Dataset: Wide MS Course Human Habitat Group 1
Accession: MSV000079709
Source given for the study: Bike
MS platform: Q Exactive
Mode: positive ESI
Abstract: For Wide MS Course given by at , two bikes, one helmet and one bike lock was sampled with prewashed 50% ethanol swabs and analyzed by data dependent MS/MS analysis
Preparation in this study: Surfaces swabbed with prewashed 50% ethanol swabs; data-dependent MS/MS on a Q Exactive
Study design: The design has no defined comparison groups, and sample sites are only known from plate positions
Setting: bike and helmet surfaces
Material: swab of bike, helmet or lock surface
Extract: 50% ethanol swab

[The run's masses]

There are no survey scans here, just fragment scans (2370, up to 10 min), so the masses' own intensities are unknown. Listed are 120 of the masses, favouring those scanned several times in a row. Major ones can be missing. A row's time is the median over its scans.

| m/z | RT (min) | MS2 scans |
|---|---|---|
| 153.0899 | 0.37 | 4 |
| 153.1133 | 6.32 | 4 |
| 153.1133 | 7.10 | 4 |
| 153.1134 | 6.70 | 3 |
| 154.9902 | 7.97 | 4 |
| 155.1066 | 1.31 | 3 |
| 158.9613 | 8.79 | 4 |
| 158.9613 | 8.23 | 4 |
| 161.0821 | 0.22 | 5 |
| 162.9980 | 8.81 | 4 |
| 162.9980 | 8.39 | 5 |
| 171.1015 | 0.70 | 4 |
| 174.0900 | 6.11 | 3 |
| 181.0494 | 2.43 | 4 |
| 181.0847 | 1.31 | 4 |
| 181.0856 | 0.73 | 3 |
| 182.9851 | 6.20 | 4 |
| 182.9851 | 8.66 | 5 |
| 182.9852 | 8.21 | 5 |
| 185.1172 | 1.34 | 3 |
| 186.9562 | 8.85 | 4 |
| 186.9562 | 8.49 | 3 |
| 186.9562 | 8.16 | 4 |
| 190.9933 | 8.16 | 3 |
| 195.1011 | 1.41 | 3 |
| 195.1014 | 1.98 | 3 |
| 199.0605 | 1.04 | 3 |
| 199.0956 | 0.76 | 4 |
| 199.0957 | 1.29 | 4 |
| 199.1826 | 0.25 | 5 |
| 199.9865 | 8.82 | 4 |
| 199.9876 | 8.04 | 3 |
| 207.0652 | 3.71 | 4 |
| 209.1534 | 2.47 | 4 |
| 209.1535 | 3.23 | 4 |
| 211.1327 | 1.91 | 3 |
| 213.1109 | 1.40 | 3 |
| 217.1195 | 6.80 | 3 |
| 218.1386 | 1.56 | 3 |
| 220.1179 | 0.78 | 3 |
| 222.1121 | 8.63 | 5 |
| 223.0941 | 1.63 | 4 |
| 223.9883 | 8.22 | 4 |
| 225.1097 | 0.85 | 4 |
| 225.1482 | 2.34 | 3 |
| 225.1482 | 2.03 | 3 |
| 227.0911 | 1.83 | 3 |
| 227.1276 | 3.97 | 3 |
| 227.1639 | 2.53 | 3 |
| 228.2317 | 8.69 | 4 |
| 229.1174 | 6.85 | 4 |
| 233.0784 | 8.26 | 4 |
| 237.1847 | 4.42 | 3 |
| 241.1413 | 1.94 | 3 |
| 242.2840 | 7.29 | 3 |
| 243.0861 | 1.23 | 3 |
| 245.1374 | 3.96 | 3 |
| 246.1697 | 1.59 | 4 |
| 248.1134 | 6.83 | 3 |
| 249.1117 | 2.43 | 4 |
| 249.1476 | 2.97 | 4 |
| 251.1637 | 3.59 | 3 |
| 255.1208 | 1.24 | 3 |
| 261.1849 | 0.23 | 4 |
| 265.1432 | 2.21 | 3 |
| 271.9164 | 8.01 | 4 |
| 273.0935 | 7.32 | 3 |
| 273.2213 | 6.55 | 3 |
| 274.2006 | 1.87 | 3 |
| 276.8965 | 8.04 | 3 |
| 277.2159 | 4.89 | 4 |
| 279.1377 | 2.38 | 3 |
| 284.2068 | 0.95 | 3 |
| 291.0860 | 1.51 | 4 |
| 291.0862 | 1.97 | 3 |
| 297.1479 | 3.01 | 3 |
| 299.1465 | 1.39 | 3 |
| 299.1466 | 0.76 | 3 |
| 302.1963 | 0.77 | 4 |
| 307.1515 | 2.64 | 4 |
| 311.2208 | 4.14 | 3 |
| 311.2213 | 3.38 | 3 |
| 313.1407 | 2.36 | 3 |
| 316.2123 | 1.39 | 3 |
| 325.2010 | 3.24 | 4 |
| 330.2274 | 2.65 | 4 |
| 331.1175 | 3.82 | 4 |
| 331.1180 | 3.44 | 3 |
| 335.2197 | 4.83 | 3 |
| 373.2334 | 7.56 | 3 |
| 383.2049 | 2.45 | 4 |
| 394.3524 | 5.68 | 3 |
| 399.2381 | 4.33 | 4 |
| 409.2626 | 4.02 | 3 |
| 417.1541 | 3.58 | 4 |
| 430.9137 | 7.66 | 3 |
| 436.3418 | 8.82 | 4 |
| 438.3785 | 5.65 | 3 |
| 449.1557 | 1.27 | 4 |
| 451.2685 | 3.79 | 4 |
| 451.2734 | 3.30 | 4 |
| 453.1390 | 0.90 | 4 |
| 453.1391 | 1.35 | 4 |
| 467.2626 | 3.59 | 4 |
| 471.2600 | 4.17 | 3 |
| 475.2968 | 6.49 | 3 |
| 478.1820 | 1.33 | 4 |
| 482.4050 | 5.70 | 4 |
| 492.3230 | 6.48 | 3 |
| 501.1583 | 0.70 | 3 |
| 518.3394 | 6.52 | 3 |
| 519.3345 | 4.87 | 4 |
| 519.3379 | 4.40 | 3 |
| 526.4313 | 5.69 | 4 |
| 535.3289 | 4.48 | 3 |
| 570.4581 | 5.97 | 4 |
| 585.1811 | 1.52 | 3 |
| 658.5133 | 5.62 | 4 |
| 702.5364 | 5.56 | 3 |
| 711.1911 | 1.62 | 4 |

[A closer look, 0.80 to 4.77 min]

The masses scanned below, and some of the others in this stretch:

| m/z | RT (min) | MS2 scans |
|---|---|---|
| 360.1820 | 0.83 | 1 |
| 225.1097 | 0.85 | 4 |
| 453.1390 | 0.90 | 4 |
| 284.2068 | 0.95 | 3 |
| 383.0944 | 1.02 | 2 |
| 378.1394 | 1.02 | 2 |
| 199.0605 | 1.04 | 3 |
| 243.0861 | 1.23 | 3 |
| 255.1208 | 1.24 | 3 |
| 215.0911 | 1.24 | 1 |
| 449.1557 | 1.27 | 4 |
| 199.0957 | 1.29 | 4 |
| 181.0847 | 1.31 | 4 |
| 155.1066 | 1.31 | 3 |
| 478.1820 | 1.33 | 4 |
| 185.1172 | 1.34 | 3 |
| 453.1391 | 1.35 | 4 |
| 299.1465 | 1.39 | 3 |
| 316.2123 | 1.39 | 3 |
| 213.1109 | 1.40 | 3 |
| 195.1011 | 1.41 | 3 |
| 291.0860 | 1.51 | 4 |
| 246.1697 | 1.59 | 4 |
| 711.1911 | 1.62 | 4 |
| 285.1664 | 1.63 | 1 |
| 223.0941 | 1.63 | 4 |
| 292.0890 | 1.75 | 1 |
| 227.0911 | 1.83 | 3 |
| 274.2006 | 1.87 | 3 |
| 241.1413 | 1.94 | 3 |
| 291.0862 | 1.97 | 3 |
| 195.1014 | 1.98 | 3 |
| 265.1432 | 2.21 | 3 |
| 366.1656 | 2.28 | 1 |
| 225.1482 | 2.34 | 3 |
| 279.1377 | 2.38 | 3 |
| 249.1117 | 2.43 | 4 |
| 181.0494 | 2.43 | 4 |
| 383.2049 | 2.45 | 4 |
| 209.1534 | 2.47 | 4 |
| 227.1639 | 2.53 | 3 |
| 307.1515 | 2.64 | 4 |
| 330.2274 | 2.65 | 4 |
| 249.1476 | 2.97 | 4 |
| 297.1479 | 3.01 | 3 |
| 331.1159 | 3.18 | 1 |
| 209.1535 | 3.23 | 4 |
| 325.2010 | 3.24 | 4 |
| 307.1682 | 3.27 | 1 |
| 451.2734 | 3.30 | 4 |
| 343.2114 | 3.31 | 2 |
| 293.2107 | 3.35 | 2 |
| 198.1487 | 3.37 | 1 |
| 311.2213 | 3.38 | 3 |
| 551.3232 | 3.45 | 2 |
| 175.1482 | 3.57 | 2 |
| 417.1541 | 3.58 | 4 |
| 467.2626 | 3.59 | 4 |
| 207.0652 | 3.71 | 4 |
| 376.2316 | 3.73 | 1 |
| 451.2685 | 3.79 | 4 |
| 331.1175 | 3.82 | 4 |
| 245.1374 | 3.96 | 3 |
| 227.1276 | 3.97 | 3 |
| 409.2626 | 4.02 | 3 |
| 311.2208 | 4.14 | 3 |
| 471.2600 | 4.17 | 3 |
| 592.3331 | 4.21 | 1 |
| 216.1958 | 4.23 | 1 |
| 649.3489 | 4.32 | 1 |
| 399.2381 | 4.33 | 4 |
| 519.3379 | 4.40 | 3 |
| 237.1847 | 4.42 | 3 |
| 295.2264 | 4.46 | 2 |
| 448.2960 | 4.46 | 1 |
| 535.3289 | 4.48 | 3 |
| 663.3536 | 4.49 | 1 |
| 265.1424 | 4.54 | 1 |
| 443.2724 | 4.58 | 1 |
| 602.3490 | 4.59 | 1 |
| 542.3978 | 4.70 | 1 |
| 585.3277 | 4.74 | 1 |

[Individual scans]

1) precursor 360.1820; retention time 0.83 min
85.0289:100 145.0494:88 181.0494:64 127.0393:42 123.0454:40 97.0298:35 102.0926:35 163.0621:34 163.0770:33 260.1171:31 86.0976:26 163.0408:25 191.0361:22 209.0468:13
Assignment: Small ions: 127.0393 C6H7O3+, 85.0289 C4H5O2+. No formula scored well. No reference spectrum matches.

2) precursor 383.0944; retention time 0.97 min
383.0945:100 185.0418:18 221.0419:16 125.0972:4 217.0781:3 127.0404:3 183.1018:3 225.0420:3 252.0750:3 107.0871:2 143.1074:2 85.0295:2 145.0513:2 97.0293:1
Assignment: Likely Benzoic acid + 1O, 2MeO, O-Hex, COc1cc(C(=O)OC2OC(CO)C(O)C(O)C2O)cc(OC)c1O or a close isomer (C15H20O10, [M+Na]+). Estimated probability 0.79.
Assigned peaks:
m/z 97.0293 C5H5O2+
m/z 143.1074 C8H15O2+
m/z 183.1018 C10H15O3+ (C5H5NaO7 lost)
m/z 185.0418 C6H10NaO5+ (C9H10O5 lost)
m/z 221.0419 C9H10NaO5+ (C6H10O5 lost)
m/z 383.0945 C15H20NaO10+ precursor

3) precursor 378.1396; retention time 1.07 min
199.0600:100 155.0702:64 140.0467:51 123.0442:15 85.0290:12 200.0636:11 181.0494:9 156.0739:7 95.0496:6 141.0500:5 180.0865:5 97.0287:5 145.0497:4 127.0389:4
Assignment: Appears at about the same time as scan 2, and the two masses fit one molecule, C15H20O10, as [M+Na]+ there and [M+NH4]+ here. Going by this scan only: Glucosyringic acid, COc1cc(C(=O)O)cc(OC)c1OC1OC(CO)C(O)C(O)C1O or a close isomer (C15H20O10, [M+NH4]+). Estimated probability 0.94. Likely class: Tannins.
Assigned peaks:
m/z 85.0290 C4H5O2+
m/z 95.0496 C6H7O+
m/z 97.0287 C5H5O2+
m/z 123.0442 C7H7O2+
m/z 140.0467 C7H8O3+•
m/z 145.0497 C6H9O4+
m/z 155.0702 C8H11O3+
m/z 180.0865 C6H14NO5+ (C9H10O5 lost)
m/z 181.0494 C9H9O4+ (C6H15NO6 lost)
m/z 199.0600 C9H11O5+ (C6H13NO5 lost)
Possible structures for C15H20O10 [M+NH4]+ (probability):
Glucosyringic acid, COc1cc(C(=O)O)cc(OC)c1OC1OC(CO)C(O)C(O)C1O, p=0.40
Benzoic acid + 1O, 2MeO, O-Hex, COc1cc(C(=O)OC2OC(CO)C(O)C(O)C2O)cc(OC)c1O, p=0.12
other, p=0.48

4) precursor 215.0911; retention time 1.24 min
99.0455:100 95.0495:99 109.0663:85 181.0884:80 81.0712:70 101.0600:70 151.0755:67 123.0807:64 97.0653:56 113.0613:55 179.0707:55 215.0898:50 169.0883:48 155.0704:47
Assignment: Losses from the precursor: 2 H2O to 179.0707, C2H4O2 to 155.0704, CH2O2 + H2O to 151.0755. Small ions: 155.0704 C8H11O3+, 151.0755 C9H11O2+, 101.0600 C5H9O2+, 97.0653 C6H9O+, 95.0495 C6H7O+. No formula scored well. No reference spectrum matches.

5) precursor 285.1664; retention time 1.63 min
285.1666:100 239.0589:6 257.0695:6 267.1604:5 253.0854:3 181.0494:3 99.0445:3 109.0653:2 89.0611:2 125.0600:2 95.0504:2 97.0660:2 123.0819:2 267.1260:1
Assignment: No formula scored well. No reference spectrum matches.

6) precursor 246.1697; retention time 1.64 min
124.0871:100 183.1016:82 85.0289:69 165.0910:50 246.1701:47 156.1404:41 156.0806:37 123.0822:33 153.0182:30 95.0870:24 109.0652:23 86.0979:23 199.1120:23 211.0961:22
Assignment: Ion formula C12H24NO4+; adduct and structure open. A better scan would help confirm this.

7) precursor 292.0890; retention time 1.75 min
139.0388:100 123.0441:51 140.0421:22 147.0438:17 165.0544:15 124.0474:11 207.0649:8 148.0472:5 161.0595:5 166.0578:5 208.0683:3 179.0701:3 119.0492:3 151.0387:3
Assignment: Tentatively epicatechin, Oc1cc(O)c2c(c1)OC(c1ccc(O)c(O)c1)C(O)C2 (C15H14O6, [M+H]+). Estimated probability 0.68. Likely class: Flavonoids. What was isolated is the M+1 isotope of that ion.

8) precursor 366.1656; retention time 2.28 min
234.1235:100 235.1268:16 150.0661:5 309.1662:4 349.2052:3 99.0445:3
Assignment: Losses from the precursor: C5H8O4 to 234.1235. Formula candidates: C17H24N3O6+, score 0.24. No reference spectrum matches.

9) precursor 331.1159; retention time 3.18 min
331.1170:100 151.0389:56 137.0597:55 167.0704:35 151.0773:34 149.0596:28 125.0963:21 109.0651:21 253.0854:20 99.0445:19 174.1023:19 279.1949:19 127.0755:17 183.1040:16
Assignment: Ion formula probably C18H19O6+. Estimated probability 0.56.
Assigned peaks:
m/z 99.0445 C5H7O2+
m/z 109.0651 C7H9O+
m/z 127.0755 C7H11O2+
m/z 137.0597 C8H9O2+ (C10H10O4 lost)
m/z 149.0596 C9H9O2+ (C9H10O4 lost)
m/z 151.0389 C8H7O3+ (C10H12O3 lost)
m/z 167.0704 C9H11O3+ (C9H8O3 lost)
m/z 253.0854 C16H13O3+ (C2H6O3 lost)
m/z 331.1170 C18H19O6+ precursor

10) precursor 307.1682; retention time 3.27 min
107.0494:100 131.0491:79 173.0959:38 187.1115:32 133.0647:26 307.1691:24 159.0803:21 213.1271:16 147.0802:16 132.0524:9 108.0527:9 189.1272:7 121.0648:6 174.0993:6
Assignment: Ion formula C21H23O2+; adduct and structure open. Estimated probability 0.98.
Assigned peaks:
m/z 107.0494 C7H7O+
m/z 121.0648 C8H9O+ (C13H14O lost)
m/z 131.0491 C9H7O+ (C12H16O lost)
m/z 133.0647 C9H9O+ (C12H14O lost)
m/z 147.0802 C10H11O+ (C11H12O lost)
m/z 159.0803 C11H11O+ (C10H12O lost)
m/z 173.0959 C12H13O+ (C9H10O lost)
m/z 187.1115 C13H15O+ (C8H8O lost)
m/z 189.1272 C13H17O+ (C8H6O lost)
m/z 213.1271 C15H17O+ (C6H6O lost)
m/z 307.1691 C21H23O2+ precursor

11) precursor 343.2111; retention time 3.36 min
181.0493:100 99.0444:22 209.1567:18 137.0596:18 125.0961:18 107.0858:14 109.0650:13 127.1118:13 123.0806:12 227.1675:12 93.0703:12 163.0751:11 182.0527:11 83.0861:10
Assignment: Ion formula C18H31O6+; adduct and structure open. Another ion of the same compound would help confirm this. Estimated probability 0.91.
Assigned peaks:
m/z 83.0861 C6H11+
m/z 93.0703 C7H9+
m/z 99.0444 C5H7O2+
m/z 107.0858 C8H11+
m/z 109.0650 C7H9O+
m/z 127.1118 C8H15O+
m/z 137.0596 C8H9O2+
m/z 163.0751 C10H11O2+
m/z 181.0493 C9H9O4+

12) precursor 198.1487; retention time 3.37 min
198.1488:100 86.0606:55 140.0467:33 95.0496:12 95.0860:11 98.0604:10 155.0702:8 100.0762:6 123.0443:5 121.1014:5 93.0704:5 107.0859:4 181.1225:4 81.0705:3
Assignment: Ion formula C11H20NO2+; adduct and structure open. Estimated probability 0.99.
Assigned peaks:
m/z 81.0705 C6H9+ (C5H11NO2 lost)
m/z 86.0606 C4H8NO+ (C7H12O lost)
m/z 93.0704 C7H9+ (C4H11NO2 lost)
m/z 95.0496 C6H7O+ (C5H13NO lost)
m/z 95.0860 C7H11+ (C4H9NO2 lost)
m/z 98.0604 C5H8NO+ (C6H12O lost)
m/z 100.0762 C5H10NO+ (C6H10O lost)
m/z 107.0859 C8H11+ (C3H9NO2 lost)
m/z 181.1225 C11H17O2+ (NH3 lost)
m/z 198.1488 C11H20NO2+ precursor

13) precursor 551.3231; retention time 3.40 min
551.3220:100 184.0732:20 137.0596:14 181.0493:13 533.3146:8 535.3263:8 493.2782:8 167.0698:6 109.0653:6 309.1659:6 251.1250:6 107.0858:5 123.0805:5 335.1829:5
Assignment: Small ions: 109.0653 C7H9O+, 107.0858 C8H11+. No formula scored well. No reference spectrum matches.

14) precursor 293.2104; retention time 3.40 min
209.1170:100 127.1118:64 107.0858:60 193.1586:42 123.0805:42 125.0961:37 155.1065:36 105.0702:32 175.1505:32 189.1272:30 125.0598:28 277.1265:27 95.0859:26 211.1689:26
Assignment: Ion formula C18H29O3+; adduct and structure open. Estimated probability 0.99.
Assigned peaks:
m/z 95.0859 C7H11+ (C11H18O3 lost)
m/z 105.0702 C8H9+ (C10H20O3 lost)
m/z 107.0858 C8H11+ (C10H18O3 lost)
m/z 125.0598 C7H9O2+ (C11H20O lost)
m/z 127.1118 C8H15O+ (C10H14O2 lost)
m/z 155.1065 C9H15O2+ (C9H14O lost)
m/z 189.1272 C13H17O+ (C5H12O2 lost)
m/z 193.1586 C13H21O+ (C5H8O2 lost)
m/z 209.1170 C12H17O3+ (C6H12 lost)
m/z 211.1689 C13H23O2+ (C5H6O lost)

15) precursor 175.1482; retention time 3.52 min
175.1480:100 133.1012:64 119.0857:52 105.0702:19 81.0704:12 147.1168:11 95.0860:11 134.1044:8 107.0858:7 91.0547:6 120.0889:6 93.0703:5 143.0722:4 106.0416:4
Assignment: Ion formula C13H19+; adduct and structure open. Estimated probability 1.00.
Assigned peaks:
m/z 81.0704 C6H9+ (C7H10 lost)
m/z 91.0547 C7H7+ (C6H12 lost)
m/z 93.0703 C7H9+ (C6H10 lost)
m/z 95.0860 C7H11+ (C6H8 lost)
m/z 105.0702 C8H9+ (C5H10 lost)
m/z 107.0858 C8H11+ (C5H8 lost)
m/z 119.0857 C9H11+ (C4H8 lost)
m/z 147.1168 C11H15+ (C2H4 lost)
m/z 175.1480 C13H19+ precursor
Possible structures for C13H20O [M+H-H2O]+ (probability):
2,5,5-trimethyl-1,3,6,7-tetrahydronaphthalen-2-ol, CC1(O)CC=C2C(=CCCC2(C)C)C1, p=0.12
CC1=CC2=CC(O)CC(C)(C)C2CC1 (in silico), p=0.03
other, p=0.85

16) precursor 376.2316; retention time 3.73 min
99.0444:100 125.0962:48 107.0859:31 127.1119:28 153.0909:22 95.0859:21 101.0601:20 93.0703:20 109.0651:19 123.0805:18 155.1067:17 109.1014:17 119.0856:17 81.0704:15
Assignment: Formula candidates: C16H35NNaO7+, score 0.54; C18H34NO7+, score 0.45. Top candidate: [M+Na]+ of C16H35NO7. Under C16H35NNaO7+: peaks explained: 155.1067 C9H15O2+, 127.1119 C8H15O+, 119.0856 C9H11+, 109.1014 C8H13+, 109.0651 C7H9O+, 107.0859 C8H11+, 101.0601 C5H9O2+, 99.0444 C5H7O2+, 95.0859 C7H11+, 93.0703 C7H9+, 81.0704 C6H9+. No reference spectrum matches.

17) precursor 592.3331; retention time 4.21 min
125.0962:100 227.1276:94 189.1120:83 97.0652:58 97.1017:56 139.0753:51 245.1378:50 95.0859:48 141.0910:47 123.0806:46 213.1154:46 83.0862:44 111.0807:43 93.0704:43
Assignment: Small ions: 141.0910 C8H13O2+, 111.0807 C7H11O+, 97.1017 C7H13+, 97.0652 C6H9O+, 95.0859 C7H11+, 93.0704 C7H9+. Formula candidates: C28H50NO12+, score 0.45. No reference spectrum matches.

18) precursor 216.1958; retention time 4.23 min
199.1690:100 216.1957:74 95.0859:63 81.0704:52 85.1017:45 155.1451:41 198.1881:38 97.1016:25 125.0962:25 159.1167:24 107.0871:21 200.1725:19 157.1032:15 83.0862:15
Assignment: Ion formula C12H26NO2+; adduct and structure open. A better scan would help confirm this. Estimated probability 0.98.
Assigned peaks:
m/z 81.0704 C6H9+
m/z 83.0862 C6H11+ (C6H15NO2 lost)
m/z 85.1017 C6H13+ (C6H13NO2 lost)
m/z 95.0859 C7H11+
m/z 97.1016 C7H13+ (C5H13NO2 lost)
m/z 199.1690 C12H23O2+ (NH3 lost)
m/z 216.1957 C12H26NO2+ precursor

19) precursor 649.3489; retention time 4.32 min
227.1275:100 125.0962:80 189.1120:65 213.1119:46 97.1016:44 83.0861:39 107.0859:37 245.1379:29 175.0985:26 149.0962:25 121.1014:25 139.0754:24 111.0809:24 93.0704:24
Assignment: Small ions: 111.0809 C7H11O+, 107.0859 C8H11+, 97.1016 C7H13+, 93.0704 C7H9+, 83.0861 C6H11+. Formula candidates: C37H49N2O8+, score 0.14. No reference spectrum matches.

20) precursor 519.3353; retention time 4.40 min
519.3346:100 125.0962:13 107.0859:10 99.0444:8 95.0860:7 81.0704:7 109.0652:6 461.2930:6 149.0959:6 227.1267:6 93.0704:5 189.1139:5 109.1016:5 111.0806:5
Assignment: Small ions: 111.0806 C7H11O+, 109.1016 C8H13+, 109.0652 C7H9O+, 107.0859 C8H11+, 99.0444 C5H7O2+, 95.0860 C7H11+, 93.0704 C7H9+, 81.0704 C6H9+. No formula scored well. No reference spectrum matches.

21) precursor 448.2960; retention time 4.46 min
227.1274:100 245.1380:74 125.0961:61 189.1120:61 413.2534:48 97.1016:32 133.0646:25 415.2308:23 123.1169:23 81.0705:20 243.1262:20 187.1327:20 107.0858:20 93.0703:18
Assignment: Small ions: 123.1169 C9H15+, 107.0858 C8H11+, 97.1016 C7H13+, 93.0703 C7H9+, 81.0705 C6H9+. No formula scored well. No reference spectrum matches.

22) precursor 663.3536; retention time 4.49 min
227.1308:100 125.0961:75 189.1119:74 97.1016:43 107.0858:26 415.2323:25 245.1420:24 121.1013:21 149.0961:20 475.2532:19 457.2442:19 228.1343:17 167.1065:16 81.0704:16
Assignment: Small ions: 107.0858 C8H11+, 97.1016 C7H13+, 81.0704 C6H9+. No formula scored well. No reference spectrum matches.

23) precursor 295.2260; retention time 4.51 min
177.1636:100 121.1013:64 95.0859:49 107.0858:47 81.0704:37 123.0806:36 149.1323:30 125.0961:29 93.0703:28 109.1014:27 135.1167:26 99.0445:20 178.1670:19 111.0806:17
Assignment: Ion C18H31O3+, likely [M+H]+ of C18H30O3; structure open. Estimated probability 0.94.
Assigned peaks:
m/z 81.0704 C6H9+
m/z 93.0703 C7H9+
m/z 95.0859 C7H11+
m/z 99.0445 C5H7O2+ (C13H24O lost)
m/z 107.0858 C8H11+ (C10H20O3 lost)
m/z 109.1014 C8H13+ (C10H18O3 lost)
m/z 111.0806 C7H11O+ (C11H20O2 lost)
m/z 135.1167 C10H15+ (C8H16O3 lost)
m/z 149.1323 C11H17+ (C7H14O3 lost)
m/z 177.1636 C13H21+ (C5H10O3 lost)

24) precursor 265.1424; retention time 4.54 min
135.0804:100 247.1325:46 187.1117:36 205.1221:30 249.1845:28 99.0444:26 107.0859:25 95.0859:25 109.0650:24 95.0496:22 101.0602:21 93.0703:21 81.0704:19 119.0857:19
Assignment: Ion formula C15H21O4+; adduct and structure open. Estimated probability 1.00.
Assigned peaks:
m/z 81.0704 C6H9+ (C9H12O4 lost)
m/z 93.0703 C7H9+ (C8H12O4 lost)
m/z 95.0496 C6H7O+ (C9H14O3 lost)
m/z 95.0859 C7H11+ (C8H10O4 lost)
m/z 99.0444 C5H7O2+ (C10H14O2 lost)
m/z 101.0602 C5H9O2+ (C10H12O2 lost)
m/z 107.0859 C8H11+ (C7H10O4 lost)
m/z 109.0650 C7H9O+ (C8H12O3 lost)
m/z 119.0857 C9H11+ (C6H10O4 lost)
m/z 187.1117 C13H15O+ (C2H6O3 lost)
m/z 205.1221 C13H17O2+ (C2H4O2 lost)
m/z 247.1325 C15H19O3+ (H2O lost)

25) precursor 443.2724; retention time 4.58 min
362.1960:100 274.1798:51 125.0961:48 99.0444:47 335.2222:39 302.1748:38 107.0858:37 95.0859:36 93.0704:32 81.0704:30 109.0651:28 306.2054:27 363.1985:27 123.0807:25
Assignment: Small ions: 109.0651 C7H9O+, 107.0858 C8H11+, 99.0444 C5H7O2+, 95.0859 C7H11+, 93.0704 C7H9+, 81.0704 C6H9+. No formula scored well. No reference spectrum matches.

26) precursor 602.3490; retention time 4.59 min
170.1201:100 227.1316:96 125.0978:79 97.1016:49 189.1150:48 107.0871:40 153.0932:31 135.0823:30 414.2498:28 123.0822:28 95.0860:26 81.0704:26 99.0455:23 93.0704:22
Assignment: Small ions: 97.1016 C7H13+, 95.0860 C7H11+, 93.0704 C7H9+, 81.0704 C6H9+. No formula scored well. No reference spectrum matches.

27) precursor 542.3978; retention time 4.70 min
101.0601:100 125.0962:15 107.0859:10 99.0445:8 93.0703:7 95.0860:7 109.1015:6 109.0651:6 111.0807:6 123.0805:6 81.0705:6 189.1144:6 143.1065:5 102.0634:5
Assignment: Formula candidates: C37H52NO2+, score 0.55. Under C37H52NO2+: assigned ions: 143.1065 C8H15O2+, 111.0807 C7H11O+, 109.1015 C8H13+, 109.0651 C7H9O+, 107.0859 C8H11+, 101.0601 C5H9O2+, 99.0445 C5H7O2+, 95.0860 C7H11+, 93.0703 C7H9+, 81.0705 C6H9+. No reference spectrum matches.

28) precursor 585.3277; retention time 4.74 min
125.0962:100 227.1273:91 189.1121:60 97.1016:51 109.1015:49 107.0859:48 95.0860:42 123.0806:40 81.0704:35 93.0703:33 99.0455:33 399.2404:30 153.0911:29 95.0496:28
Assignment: Small ions: 109.1015 C8H13+, 107.0859 C8H11+, 97.1016 C7H13+, 95.0860 C7H11+, 95.0496 C6H7O+, 93.0703 C7H9+, 81.0704 C6H9+. Formula candidates: C30H49O11+, score 0.31. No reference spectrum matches.

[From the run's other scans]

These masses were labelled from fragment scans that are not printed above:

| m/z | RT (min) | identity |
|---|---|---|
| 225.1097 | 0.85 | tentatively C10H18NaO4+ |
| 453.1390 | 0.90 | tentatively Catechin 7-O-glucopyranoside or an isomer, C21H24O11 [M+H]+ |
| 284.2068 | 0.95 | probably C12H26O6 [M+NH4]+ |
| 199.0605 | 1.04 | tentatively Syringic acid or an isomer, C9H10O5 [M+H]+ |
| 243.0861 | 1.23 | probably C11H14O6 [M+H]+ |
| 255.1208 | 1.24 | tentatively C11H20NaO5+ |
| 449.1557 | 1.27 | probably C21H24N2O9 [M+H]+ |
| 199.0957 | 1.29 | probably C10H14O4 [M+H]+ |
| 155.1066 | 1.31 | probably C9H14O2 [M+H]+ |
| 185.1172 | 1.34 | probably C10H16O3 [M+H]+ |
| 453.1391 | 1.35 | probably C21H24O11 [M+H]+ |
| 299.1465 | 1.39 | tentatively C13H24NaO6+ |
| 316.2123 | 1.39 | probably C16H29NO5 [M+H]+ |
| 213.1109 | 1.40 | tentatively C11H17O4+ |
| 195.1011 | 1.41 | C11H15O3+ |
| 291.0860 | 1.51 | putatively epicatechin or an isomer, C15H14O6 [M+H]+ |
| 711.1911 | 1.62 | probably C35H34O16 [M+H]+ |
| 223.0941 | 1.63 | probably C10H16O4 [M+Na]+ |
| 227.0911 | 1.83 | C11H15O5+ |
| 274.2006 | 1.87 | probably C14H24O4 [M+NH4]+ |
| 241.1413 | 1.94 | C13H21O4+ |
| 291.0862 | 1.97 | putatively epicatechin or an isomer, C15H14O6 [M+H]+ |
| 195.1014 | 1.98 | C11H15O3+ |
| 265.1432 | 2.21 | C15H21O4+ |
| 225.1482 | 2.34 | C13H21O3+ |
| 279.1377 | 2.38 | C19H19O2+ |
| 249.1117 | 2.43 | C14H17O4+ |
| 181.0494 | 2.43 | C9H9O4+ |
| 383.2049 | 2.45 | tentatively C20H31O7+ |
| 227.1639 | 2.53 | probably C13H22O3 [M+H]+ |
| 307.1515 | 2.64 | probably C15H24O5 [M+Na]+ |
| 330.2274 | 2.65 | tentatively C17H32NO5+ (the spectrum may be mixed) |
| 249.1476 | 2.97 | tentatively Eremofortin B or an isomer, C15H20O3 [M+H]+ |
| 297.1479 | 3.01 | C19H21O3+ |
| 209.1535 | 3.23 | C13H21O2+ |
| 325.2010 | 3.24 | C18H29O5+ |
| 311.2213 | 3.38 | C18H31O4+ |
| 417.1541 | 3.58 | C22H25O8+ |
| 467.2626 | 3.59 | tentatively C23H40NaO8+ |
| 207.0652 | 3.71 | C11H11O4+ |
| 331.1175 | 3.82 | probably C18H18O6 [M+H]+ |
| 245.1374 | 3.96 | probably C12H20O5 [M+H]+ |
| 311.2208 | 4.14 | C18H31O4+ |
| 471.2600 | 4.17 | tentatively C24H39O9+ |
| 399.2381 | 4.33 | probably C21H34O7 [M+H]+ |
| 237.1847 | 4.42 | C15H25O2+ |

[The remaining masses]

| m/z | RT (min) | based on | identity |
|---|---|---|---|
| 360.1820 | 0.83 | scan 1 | unlabelled |
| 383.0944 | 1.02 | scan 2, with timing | likely Benzoic acid + 1O, 2MeO, O-Hex or an isomer, C15H20O10 [M+Na]+, though it may just be [M+Na]+ of the molecule that gives 378.1394 (Glucosyringic acid or an isomer) |
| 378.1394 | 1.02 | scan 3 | Glucosyringic acid or an isomer, C15H20O10 [M+NH4]+ |
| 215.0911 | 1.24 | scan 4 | unlabelled |
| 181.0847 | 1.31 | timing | probably [M+H-H2O]+ of the molecule that gives 199.0957 (C10H14O4) |
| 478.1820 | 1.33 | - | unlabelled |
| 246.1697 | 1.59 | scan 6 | probably C12H24NO4+ |
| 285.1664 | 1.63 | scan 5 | unlabelled |
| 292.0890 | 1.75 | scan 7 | perhaps an isotope peak of C15H15O6+ |
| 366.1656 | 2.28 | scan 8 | unlabelled |
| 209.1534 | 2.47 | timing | probably [M+H-H2O]+ of the molecule that gives 227.1639 (C13H22O3) |
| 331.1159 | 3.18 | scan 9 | tentatively C18H19O6+ |
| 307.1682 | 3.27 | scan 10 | C21H23O2+ |
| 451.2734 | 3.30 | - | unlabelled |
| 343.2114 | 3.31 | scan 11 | probably C18H31O6+ |
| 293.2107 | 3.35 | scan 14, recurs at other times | C18H29O3+ (perhaps background, or a peak's tail) |
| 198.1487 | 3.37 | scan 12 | C11H20NO2+ |
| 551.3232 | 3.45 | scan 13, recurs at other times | unlabelled (perhaps background, or a peak's tail) |
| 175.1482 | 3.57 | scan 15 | C13H19+ |
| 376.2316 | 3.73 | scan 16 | unlabelled |
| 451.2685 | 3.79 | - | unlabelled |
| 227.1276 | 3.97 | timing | probably [M+H-H2O]+ of the molecule that gives 245.1374 (C12H20O5) |
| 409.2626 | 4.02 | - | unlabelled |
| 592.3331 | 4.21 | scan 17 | unlabelled |
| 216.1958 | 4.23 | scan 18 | probably C12H26NO2+ |
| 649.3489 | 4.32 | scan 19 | unlabelled |
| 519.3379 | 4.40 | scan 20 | unlabelled |
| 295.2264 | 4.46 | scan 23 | probably C18H30O3 [M+H]+ |
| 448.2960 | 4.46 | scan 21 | unlabelled |
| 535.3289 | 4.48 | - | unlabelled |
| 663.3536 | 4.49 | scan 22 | unlabelled |
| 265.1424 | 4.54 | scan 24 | C15H21O4+ |
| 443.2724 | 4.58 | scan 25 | unlabelled |
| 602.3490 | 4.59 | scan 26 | unlabelled |
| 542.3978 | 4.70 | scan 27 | unlabelled |
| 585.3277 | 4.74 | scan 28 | unlabelled |

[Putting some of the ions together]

- At 1.29 min, 2 masses probably come from one molecule, C10H14O4: 199.0957 [M+H]+ and 181.0847 [M+H-H2O]+.
- At 2.53 min, 2 masses probably come from one molecule, C13H22O3: 227.1639 [M+H]+ and 209.1534 [M+H-H2O]+.
- At 3.96 min, 2 masses probably come from one molecule, C12H20O5: 245.1374 [M+H]+ and 227.1276 [M+H-H2O]+.